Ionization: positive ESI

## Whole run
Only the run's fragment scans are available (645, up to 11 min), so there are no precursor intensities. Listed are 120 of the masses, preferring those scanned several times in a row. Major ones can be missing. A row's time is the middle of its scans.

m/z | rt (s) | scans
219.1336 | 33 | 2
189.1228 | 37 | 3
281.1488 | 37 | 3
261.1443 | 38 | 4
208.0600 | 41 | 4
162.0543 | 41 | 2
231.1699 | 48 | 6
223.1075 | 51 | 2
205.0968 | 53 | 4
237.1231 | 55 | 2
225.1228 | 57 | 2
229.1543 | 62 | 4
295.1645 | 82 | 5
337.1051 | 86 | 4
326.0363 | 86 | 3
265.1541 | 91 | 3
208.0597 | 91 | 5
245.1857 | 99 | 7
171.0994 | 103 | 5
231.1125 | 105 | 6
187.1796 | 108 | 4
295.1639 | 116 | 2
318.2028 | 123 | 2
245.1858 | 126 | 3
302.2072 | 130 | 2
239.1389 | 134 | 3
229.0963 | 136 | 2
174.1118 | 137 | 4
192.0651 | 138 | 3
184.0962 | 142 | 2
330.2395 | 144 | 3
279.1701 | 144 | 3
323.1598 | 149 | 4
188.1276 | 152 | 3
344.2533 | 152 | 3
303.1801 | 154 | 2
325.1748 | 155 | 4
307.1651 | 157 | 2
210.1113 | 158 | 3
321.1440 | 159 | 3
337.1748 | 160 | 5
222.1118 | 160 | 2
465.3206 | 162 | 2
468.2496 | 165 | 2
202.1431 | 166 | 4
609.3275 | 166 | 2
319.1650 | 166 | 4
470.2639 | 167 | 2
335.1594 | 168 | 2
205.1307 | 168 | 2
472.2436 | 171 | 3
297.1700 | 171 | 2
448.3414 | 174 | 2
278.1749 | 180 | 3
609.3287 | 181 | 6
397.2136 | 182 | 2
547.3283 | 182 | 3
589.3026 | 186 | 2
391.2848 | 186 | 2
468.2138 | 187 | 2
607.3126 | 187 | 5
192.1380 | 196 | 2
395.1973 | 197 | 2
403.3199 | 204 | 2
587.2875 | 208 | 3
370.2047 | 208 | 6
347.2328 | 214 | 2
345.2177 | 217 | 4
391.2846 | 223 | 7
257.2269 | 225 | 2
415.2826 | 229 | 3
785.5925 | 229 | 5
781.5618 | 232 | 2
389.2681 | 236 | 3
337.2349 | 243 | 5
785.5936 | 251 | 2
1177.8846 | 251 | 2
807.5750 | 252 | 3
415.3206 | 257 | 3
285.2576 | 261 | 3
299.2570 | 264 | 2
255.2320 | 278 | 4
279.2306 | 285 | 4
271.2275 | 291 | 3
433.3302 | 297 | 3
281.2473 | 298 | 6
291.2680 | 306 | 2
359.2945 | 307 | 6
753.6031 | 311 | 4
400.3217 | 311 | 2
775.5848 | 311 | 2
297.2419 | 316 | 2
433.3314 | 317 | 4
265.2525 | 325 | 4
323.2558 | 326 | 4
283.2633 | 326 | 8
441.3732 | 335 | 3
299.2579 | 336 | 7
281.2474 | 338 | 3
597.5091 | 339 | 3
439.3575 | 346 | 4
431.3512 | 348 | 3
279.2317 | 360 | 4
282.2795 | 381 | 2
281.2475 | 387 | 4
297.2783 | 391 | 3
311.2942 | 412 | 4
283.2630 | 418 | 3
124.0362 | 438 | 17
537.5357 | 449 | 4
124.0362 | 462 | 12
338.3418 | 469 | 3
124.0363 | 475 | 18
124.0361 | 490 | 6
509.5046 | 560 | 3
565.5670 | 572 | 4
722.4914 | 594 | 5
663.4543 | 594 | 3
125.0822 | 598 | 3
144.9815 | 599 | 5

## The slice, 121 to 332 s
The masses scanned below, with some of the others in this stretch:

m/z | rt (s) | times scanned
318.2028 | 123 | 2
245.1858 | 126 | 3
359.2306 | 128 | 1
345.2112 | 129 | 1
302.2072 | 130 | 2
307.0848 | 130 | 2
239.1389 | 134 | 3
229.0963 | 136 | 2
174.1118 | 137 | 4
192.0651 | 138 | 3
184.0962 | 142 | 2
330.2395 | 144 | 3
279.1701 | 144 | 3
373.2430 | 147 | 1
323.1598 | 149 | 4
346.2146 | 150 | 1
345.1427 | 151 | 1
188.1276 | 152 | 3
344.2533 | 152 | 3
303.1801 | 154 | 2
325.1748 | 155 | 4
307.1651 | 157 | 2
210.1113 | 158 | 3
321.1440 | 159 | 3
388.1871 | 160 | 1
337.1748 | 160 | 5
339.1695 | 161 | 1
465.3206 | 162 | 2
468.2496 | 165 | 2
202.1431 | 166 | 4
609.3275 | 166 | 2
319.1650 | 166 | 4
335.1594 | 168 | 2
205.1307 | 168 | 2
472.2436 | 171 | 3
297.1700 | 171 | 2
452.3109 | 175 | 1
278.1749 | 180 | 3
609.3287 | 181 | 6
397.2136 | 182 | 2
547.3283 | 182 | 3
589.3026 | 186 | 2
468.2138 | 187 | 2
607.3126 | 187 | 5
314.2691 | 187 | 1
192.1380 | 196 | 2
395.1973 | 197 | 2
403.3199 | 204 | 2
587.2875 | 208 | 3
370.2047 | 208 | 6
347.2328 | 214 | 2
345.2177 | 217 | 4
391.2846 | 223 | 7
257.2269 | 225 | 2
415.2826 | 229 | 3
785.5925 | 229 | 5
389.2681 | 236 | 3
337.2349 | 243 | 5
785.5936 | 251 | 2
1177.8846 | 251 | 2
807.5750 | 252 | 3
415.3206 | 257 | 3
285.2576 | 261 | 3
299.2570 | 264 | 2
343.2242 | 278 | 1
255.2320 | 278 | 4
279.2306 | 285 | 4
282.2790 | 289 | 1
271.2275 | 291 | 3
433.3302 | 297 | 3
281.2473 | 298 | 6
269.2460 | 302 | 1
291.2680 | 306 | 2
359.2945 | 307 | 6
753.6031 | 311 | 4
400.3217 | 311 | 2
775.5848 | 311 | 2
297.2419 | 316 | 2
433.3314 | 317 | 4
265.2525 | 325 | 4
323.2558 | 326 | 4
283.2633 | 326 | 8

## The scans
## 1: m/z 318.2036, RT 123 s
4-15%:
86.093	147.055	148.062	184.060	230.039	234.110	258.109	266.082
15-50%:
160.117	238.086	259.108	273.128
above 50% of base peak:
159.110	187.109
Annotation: Tentative composition C14H28N3O5+. This scan alone may not settle the call. Some main peaks are unassigned, so the spectrum may be mixed.

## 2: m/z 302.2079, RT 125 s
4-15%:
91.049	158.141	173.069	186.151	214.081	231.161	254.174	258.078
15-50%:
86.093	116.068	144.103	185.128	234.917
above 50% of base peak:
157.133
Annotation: Ion C14H28N3O4+, likely [M+H]+ of C14H27N3O4; structure open. This scan alone may not settle the call. Confidence 0.76.
Peak assignments:
m/z 91.049 C2H7N2O2+
m/z 157.133 C8H17N2O+
m/z 185.128 C9H17N2O2+
Structure candidates for C14H27N3O4 [M+H]+, most likely first:
0.23 Ala-Ile-Val, CCC(C)C(NC(=O)C(C)N)C(=O)NC(C(=O)O)C(C)C
0.09 Ile-Ala-Val, CCC(C)C(N)C(=O)NC(C)C(=O)NC(C(=O)O)C(C)C
0.06 Ala-Leu-Val, CC(C)CC(NC(=O)C(C)N)C(=O)NC(C(=O)O)C(C)C
0.62 other

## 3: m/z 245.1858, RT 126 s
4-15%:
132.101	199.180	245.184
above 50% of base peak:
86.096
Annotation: Likely H-Ile-Leu-OH, CCC(C)C(N)C(=O)NC(CC(C)C)C(=O)O or a close isomer (C12H24N2O3, [M+H]+). Confidence 0.74. Class: Carboxylic acids and derivatives.
Peak assignments:
m/z 86.096 C5H12N+
m/z 132.101 C6H14NO2+
m/z 199.180 C11H23N2O+ (CH2O2 lost)
m/z 245.184 C12H25N2O3+ precursor

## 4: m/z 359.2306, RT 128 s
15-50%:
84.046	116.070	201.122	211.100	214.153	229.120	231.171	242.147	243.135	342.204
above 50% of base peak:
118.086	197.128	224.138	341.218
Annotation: Tentative composition C16H31N4O5+. Confidence 0.54.
Peak assignments:
m/z 116.070 C5H10NO2+
m/z 118.086 C5H12NO2+
m/z 197.128 C10H17N2O2+
m/z 201.122 C9H17N2O3+
m/z 214.153 C10H20N3O2+
m/z 224.138 C11H18N3O2+
m/z 229.120 C13H15N3O+•
m/z 231.171 C14H21N3+•
m/z 243.135 C14H17N3O+•
m/z 341.218 C16H29N4O4+ (H2O lost)

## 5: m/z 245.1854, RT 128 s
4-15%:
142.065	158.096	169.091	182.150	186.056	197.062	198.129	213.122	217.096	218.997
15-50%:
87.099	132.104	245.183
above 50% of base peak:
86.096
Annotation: Ion C12H25N2O3+, likely [M+H]+ of C12H24N2O3; structure open. Confidence 0.88. Class: Carboxylic acids and derivatives.
Peak assignments:
m/z 86.096 C5H12N+
m/z 245.183 C12H25N2O3+ precursor
Structure candidates for C12H24N2O3 [M+H]+, most likely first:
0.23 Leucylleucine, CC(C)CC(N)C(=O)NC(CC(C)C)C(=O)O
0.06 H-Leu-Ile-OH, CCC(C)C(NC(=O)C(N)CC(C)C)C(=O)O
0.03 H-Ile-Leu-OH, CCC(C)C(N)C(=O)NC(CC(C)C)C(=O)O
0.68 other

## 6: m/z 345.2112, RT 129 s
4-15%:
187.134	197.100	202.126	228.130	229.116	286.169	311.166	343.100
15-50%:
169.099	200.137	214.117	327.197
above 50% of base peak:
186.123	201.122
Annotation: Tentative composition C15H29N4O5+. This scan alone may not settle the call. Confidence 0.69.
Peak assignments:
m/z 186.123 C8H16N3O2+
m/z 187.134 C13H17N+•
m/z 201.122 C9H17N2O3+
m/z 214.117 C9H16N3O3+

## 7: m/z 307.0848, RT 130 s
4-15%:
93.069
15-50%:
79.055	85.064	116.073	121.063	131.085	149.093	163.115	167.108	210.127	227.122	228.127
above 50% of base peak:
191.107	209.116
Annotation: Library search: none. Formula: undetermined. By mass alone: 131.085 C10H11+, 93.069 C7H9+, 79.055 C6H7+.

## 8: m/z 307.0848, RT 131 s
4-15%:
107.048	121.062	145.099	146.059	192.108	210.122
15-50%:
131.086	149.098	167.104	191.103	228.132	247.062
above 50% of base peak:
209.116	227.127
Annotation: Tentative composition C12H19O7S+. Confidence 0.75.
Peak assignments:
m/z 107.048 C7H7O+
m/z 131.086 C10H11+
m/z 209.116 C12H17O3+ (H2O4S lost)
m/z 227.127 C12H19O4+ (SO3 lost)
m/z 247.062 C10H15O5S+ (C2H4O2 lost)

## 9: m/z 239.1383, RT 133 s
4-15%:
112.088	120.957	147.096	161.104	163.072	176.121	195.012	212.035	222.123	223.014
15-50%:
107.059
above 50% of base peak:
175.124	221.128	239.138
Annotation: Ion C12H19N2O3+, likely [M+H]+ of C12H18N2O3; structure open. This scan alone may not settle the call. Confidence 0.90.
Peak assignments:
m/z 107.059 C6H7N2+
m/z 221.128 C12H17N2O2+ (H2O lost)
m/z 239.138 C12H19N2O3+ precursor

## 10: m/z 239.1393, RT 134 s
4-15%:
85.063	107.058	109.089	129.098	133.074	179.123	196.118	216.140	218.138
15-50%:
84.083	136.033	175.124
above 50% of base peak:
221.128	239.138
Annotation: Tentative composition C12H19N2O3+.

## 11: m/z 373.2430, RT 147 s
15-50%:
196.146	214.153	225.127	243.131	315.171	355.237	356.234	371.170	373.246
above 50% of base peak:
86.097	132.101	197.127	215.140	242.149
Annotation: Ion C17H33N4O5+, likely [M+H]+ of C17H32N4O5; structure open. Confidence 0.94.
Peak assignments:
m/z 86.097 C5H12N+
m/z 197.127 C10H17N2O2+
m/z 214.153 C10H20N3O2+
m/z 242.149 C11H20N3O3+
m/z 373.246 C17H33N4O5+ precursor

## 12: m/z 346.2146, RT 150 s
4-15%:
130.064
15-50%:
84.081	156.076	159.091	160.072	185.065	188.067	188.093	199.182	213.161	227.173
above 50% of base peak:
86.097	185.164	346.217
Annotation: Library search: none. Formula: undetermined. By mass alone: 156.076 C6H10N3O2+, 130.064 C9H8N+, 84.081 C5H10N+.

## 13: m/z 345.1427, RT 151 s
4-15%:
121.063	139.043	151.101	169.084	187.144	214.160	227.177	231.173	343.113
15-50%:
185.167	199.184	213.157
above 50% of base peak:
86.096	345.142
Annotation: Tentative composition C16H22N2NaO5+. Another ion of the same compound would help confirm this.

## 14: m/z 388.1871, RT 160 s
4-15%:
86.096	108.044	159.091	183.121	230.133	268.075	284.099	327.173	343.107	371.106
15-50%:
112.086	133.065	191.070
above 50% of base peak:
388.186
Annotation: Tentative composition C20H26N3O5+.

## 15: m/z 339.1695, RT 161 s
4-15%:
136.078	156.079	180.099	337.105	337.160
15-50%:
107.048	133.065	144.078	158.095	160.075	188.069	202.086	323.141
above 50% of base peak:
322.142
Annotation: Tentative composition C20H23N2O3+. This scan alone may not settle the call. Confidence 0.80.
Peak assignments:
m/z 133.065 C9H9O+
m/z 156.079 C11H10N+
m/z 158.095 C11H12N+
m/z 160.075 C10H10NO+
m/z 188.069 C11H10NO2+
m/z 202.086 C12H12NO2+
m/z 322.142 C20H20NO3+ (NH3 lost)

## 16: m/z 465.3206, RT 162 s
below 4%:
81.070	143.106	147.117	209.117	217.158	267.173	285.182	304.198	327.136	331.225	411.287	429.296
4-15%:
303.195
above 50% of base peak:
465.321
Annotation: Composition C27H45O6+; not identified further. Confidence 0.95. Class: Steroids and steroid derivatives.
Peak assignments:
m/z 81.070 C6H9+
m/z 143.106 C8H15O2+
m/z 147.117 C11H15+
m/z 209.117 C12H17O3+
m/z 217.158 C15H21O+
m/z 303.195 C19H27O3+
m/z 331.225 C21H31O3+
m/z 411.287 C27H39O3+ (3 H2O lost)
m/z 429.296 C27H41O4+ (2 H2O lost)
m/z 465.321 C27H45O6+ precursor
Structure candidates for C27H44O6 [M+H]+, most likely first:
0.23 CC(C)(O)CCCC(C)(O)C1CCC2(O)C3=CC(=O)C4CC(O)C(O)CC4(C)C3CCC12C
0.16 CC(C)(O)CCC(O)C(C)(O)C1CCC2C3=CC(=O)C4CC(O)C(O)CC4(C)C3CCC21C
0.06 CC(CO)CCCC(C)(O)C1CCC2(O)C3=CC(=O)C4CC(O)C(O)CC4(C)C3CCC12C
0.04 CC(C)(O)CCC(O)C(C)(O)C1CCC2=C3CC(=O)C4CC(O)C(O)CC4(C)C3CCC21C
0.51 other

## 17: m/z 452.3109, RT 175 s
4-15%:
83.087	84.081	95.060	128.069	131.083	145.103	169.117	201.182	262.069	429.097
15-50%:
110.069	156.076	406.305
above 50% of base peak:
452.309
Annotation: Tentative composition C24H42N3O5+. This scan alone may not settle the call.

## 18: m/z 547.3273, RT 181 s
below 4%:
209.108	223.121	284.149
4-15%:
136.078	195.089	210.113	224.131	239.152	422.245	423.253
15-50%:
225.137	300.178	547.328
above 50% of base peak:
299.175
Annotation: Tentative composition C32H43N4O4+. Confidence 0.57.
Peak assignments:
m/z 210.113 C11H16NO3+
m/z 225.137 C15H17N2+
m/z 239.152 C16H19N2+
m/z 299.175 C18H23N2O2+
m/z 423.253 C27H35O4+
m/z 547.328 C32H43N4O4+ precursor

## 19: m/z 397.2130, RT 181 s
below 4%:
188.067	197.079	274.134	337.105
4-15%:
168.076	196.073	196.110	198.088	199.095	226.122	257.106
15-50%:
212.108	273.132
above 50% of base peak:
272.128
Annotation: Composition C23H29N2O4+; not identified further. Confidence 0.97.
Peak assignments:
m/z 196.110 C14H14N+
m/z 199.095 C10H15O4+
m/z 226.122 C15H16NO+
m/z 272.128 C16H18NO3+

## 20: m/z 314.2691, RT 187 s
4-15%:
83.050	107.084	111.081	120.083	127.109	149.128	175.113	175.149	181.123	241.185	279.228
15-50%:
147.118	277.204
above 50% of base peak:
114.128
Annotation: Composition C18H36NO3+; not identified further. Confidence 0.99.
Peak assignments:
m/z 83.050 C5H7O+
m/z 107.084 C8H11+
m/z 111.081 C7H11O+
m/z 114.128 C7H16N+

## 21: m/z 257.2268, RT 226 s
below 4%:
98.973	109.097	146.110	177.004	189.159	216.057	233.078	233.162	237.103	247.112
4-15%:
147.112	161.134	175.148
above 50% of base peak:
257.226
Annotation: Tentative composition C19H29+.

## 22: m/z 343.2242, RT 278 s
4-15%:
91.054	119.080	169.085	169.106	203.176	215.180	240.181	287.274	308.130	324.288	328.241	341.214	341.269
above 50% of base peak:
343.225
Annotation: Tentative composition C20H32NaO3+.

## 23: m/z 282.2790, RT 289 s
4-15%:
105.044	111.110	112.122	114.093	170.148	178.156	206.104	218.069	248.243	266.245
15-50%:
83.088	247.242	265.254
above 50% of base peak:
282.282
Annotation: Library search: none. Formula: undetermined. Losses from the precursor: H2O + NH3 to 247.242.

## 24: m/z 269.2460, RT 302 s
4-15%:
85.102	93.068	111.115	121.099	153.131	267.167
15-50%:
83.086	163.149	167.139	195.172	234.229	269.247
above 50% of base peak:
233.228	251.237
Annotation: Tentative composition C17H33O2+. This scan alone may not settle the call.

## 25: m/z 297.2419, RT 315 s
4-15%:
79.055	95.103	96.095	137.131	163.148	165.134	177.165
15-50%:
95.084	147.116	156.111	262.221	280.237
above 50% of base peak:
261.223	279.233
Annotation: Composition C18H33O3+; not identified further.

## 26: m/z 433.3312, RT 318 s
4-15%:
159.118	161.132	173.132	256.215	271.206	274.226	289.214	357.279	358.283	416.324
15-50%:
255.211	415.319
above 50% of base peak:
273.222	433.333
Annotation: Composition C27H45O4+; not identified further. Confidence 1.00.
Peak assignments:
m/z 161.132 C12H17+
m/z 173.132 C13H17+
m/z 255.211 C19H27+
m/z 271.206 C19H27O+
m/z 273.222 C19H29O+
m/z 289.214 C19H29O2+
m/z 357.279 C24H37O2+ (C3H8O2 lost)
m/z 415.319 C27H43O3+ (H2O lost)
m/z 433.333 C27H45O4+ precursor

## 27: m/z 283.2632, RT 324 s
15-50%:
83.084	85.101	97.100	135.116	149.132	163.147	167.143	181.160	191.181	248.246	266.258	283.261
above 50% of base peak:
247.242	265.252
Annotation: Composition C18H35O2+; not identified further. Confidence 1.00.
Peak assignments:
m/z 83.084 C6H11+
m/z 85.101 C6H13+
m/z 97.100 C7H13+
m/z 135.116 C10H15+
m/z 149.132 C11H17+
m/z 167.143 C11H19O+
m/z 247.242 C18H31+ (2 H2O lost)
m/z 265.252 C18H33O+ (H2O lost)
m/z 283.261 C18H35O2+ precursor

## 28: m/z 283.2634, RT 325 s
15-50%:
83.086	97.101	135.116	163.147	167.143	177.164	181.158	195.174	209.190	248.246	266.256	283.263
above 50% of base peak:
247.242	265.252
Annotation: Composition C18H35O2+; not identified further. Confidence 1.00.
Peak assignments:
m/z 83.086 C6H11+
m/z 97.101 C7H13+
m/z 135.116 C10H15+
m/z 167.143 C11H19O+
m/z 181.158 C12H21O+
m/z 195.174 C13H23O+ (C5H12O lost)
m/z 209.190 C14H25O+ (C4H10O lost)
m/z 247.242 C18H31+ (2 H2O lost)
m/z 265.252 C18H33O+ (H2O lost)
m/z 283.263 C18H35O2+ precursor

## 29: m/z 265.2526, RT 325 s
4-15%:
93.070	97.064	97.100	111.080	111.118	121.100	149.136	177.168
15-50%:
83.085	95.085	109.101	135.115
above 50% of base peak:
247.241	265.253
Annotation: Composition C18H33O+; not identified further. Confidence 1.00.
Peak assignments:
m/z 83.085 C6H11+
m/z 93.070 C7H9+
m/z 95.085 C7H11+
m/z 97.064 C6H9O+
m/z 97.100 C7H13+
m/z 109.101 C8H13+
m/z 111.080 C7H11O+
m/z 121.100 C9H13+
m/z 247.241 C18H31+ (H2O lost)
m/z 265.253 C18H33O+ precursor

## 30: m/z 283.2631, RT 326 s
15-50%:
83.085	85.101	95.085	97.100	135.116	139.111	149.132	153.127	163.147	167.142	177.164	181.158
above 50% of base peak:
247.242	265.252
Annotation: Composition C18H35O2+; not identified further. Confidence 1.00.
Peak assignments:
m/z 83.085 C6H11+
m/z 85.101 C6H13+
m/z 95.085 C7H11+
m/z 97.100 C7H13+
m/z 135.116 C10H15+
m/z 139.111 C9H15O+
m/z 149.132 C11H17+
m/z 153.127 C10H17O+
m/z 167.142 C11H19O+
m/z 181.158 C12H21O+
m/z 247.242 C18H31+ (2 H2O lost)
m/z 265.252 C18H33O+ (H2O lost)

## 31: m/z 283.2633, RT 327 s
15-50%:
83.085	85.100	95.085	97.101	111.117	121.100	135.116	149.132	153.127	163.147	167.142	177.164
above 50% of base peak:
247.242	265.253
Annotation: Composition C18H35O2+; not identified further. Confidence 1.00.
Peak assignments:
m/z 83.085 C6H11+
m/z 85.100 C6H13+
m/z 95.085 C7H11+
m/z 97.101 C7H13+
m/z 111.117 C8H15+
m/z 121.100 C9H13+
m/z 135.116 C10H15+
m/z 149.132 C11H17+
m/z 153.127 C10H17O+
m/z 167.142 C11H19O+
m/z 247.242 C18H31+ (2 H2O lost)
m/z 265.253 C18H33O+ (H2O lost)

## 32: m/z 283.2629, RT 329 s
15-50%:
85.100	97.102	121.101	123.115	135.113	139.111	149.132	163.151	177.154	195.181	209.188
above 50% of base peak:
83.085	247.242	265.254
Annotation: Composition C18H35O2+; not identified further. Confidence 0.99.
Peak assignments:
m/z 83.085 C6H11+
m/z 85.100 C6H13+
m/z 121.101 C9H13+
m/z 123.115 C9H15+
m/z 139.111 C9H15O+
m/z 149.132 C11H17+
m/z 209.188 C14H25O+ (C4H10O lost)
m/z 247.242 C18H31+ (2 H2O lost)

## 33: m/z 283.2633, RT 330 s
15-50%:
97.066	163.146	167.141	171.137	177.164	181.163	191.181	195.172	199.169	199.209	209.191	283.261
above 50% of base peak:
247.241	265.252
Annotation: Composition C18H35O2+; not identified further. Confidence 1.00.
Peak assignments:
m/z 97.066 C6H9O+
m/z 171.137 C10H19O2+
m/z 199.169 C12H23O2+ (C6H12 lost)
m/z 209.191 C14H25O+ (C4H10O lost)
m/z 247.241 C18H31+ (2 H2O lost)
m/z 265.252 C18H33O+ (H2O lost)
m/z 283.261 C18H35O2+ precursor

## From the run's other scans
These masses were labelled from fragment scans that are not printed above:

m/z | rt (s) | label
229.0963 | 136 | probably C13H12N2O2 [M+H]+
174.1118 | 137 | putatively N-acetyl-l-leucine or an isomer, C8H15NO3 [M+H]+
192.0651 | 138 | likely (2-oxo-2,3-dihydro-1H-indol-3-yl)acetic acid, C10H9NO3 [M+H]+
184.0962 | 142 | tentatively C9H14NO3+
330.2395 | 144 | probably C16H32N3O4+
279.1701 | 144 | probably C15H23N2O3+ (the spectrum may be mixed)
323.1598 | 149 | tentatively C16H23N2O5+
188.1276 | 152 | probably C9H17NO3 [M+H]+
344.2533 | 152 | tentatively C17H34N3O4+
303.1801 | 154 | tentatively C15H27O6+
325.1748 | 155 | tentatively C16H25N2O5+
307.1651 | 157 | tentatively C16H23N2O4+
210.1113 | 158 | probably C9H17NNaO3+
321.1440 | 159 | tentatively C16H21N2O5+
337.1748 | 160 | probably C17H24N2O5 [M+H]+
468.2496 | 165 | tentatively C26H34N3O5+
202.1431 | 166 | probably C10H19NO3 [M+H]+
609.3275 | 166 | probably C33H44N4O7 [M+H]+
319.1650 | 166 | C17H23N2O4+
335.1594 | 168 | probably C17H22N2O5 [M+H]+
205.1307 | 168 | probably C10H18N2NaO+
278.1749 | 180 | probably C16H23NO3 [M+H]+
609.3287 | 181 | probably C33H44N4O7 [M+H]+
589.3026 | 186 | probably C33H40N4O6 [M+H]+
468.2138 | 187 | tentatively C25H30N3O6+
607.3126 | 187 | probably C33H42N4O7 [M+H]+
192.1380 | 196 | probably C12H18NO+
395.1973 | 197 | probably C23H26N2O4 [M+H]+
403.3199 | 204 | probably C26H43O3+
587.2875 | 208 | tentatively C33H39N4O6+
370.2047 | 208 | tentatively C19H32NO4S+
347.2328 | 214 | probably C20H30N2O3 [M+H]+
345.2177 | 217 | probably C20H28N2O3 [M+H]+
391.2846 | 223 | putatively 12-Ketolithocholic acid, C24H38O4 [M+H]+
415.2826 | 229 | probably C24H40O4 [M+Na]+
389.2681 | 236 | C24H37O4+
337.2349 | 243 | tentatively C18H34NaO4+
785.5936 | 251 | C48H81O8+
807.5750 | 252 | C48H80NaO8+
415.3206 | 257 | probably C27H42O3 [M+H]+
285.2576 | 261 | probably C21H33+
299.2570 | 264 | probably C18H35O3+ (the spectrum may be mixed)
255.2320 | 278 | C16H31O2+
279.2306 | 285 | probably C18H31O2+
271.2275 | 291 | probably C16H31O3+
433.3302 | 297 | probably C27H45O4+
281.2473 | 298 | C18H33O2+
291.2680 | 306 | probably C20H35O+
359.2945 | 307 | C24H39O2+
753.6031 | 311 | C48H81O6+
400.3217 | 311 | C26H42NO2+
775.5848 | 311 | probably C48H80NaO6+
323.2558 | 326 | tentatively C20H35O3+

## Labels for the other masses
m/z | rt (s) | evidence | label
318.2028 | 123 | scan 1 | tentatively C14H28N3O5+ (the spectrum may be mixed)
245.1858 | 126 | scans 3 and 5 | likely H-Ile-Leu-OH or an isomer, C12H24N2O3 [M+H]+
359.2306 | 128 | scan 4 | tentatively C16H31N4O5+
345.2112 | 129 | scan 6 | tentatively C15H29N4O5+
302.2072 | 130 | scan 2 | probably C14H27N3O4 [M+H]+
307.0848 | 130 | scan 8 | tentatively C12H19O7S+
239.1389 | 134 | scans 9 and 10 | probably C12H18N2O3 [M+H]+
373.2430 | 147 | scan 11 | probably C17H32N4O5 [M+H]+
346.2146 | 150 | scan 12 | not assigned
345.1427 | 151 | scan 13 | tentatively C16H22N2NaO5+
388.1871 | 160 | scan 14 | tentatively C20H26N3O5+
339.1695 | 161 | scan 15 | tentatively C20H23N2O3+
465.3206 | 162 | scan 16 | C27H45O6+
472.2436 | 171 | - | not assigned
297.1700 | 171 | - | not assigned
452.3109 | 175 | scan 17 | tentatively C24H42N3O5+
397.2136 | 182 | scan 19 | C23H29N2O4+
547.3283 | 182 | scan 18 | tentatively C32H43N4O4+
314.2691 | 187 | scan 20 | C18H36NO3+
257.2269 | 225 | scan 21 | tentatively C19H29+
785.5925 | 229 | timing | probably [2M+H]+ of the molecule that gives 415.2826 (C24H40O4)
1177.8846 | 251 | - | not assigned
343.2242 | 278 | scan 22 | tentatively C20H32NaO3+
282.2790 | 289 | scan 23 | not assigned
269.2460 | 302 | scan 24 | tentatively C17H33O2+
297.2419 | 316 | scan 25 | probably C18H33O3+
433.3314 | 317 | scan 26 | C27H45O4+
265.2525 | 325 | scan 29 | C18H33O+
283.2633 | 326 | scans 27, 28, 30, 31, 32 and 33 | C18H35O2+

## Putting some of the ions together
- At 229 s, 2 masses probably come from one molecule, C24H40O4: 415.2826 [M+Na]+ and 785.5925 [2M+H]+.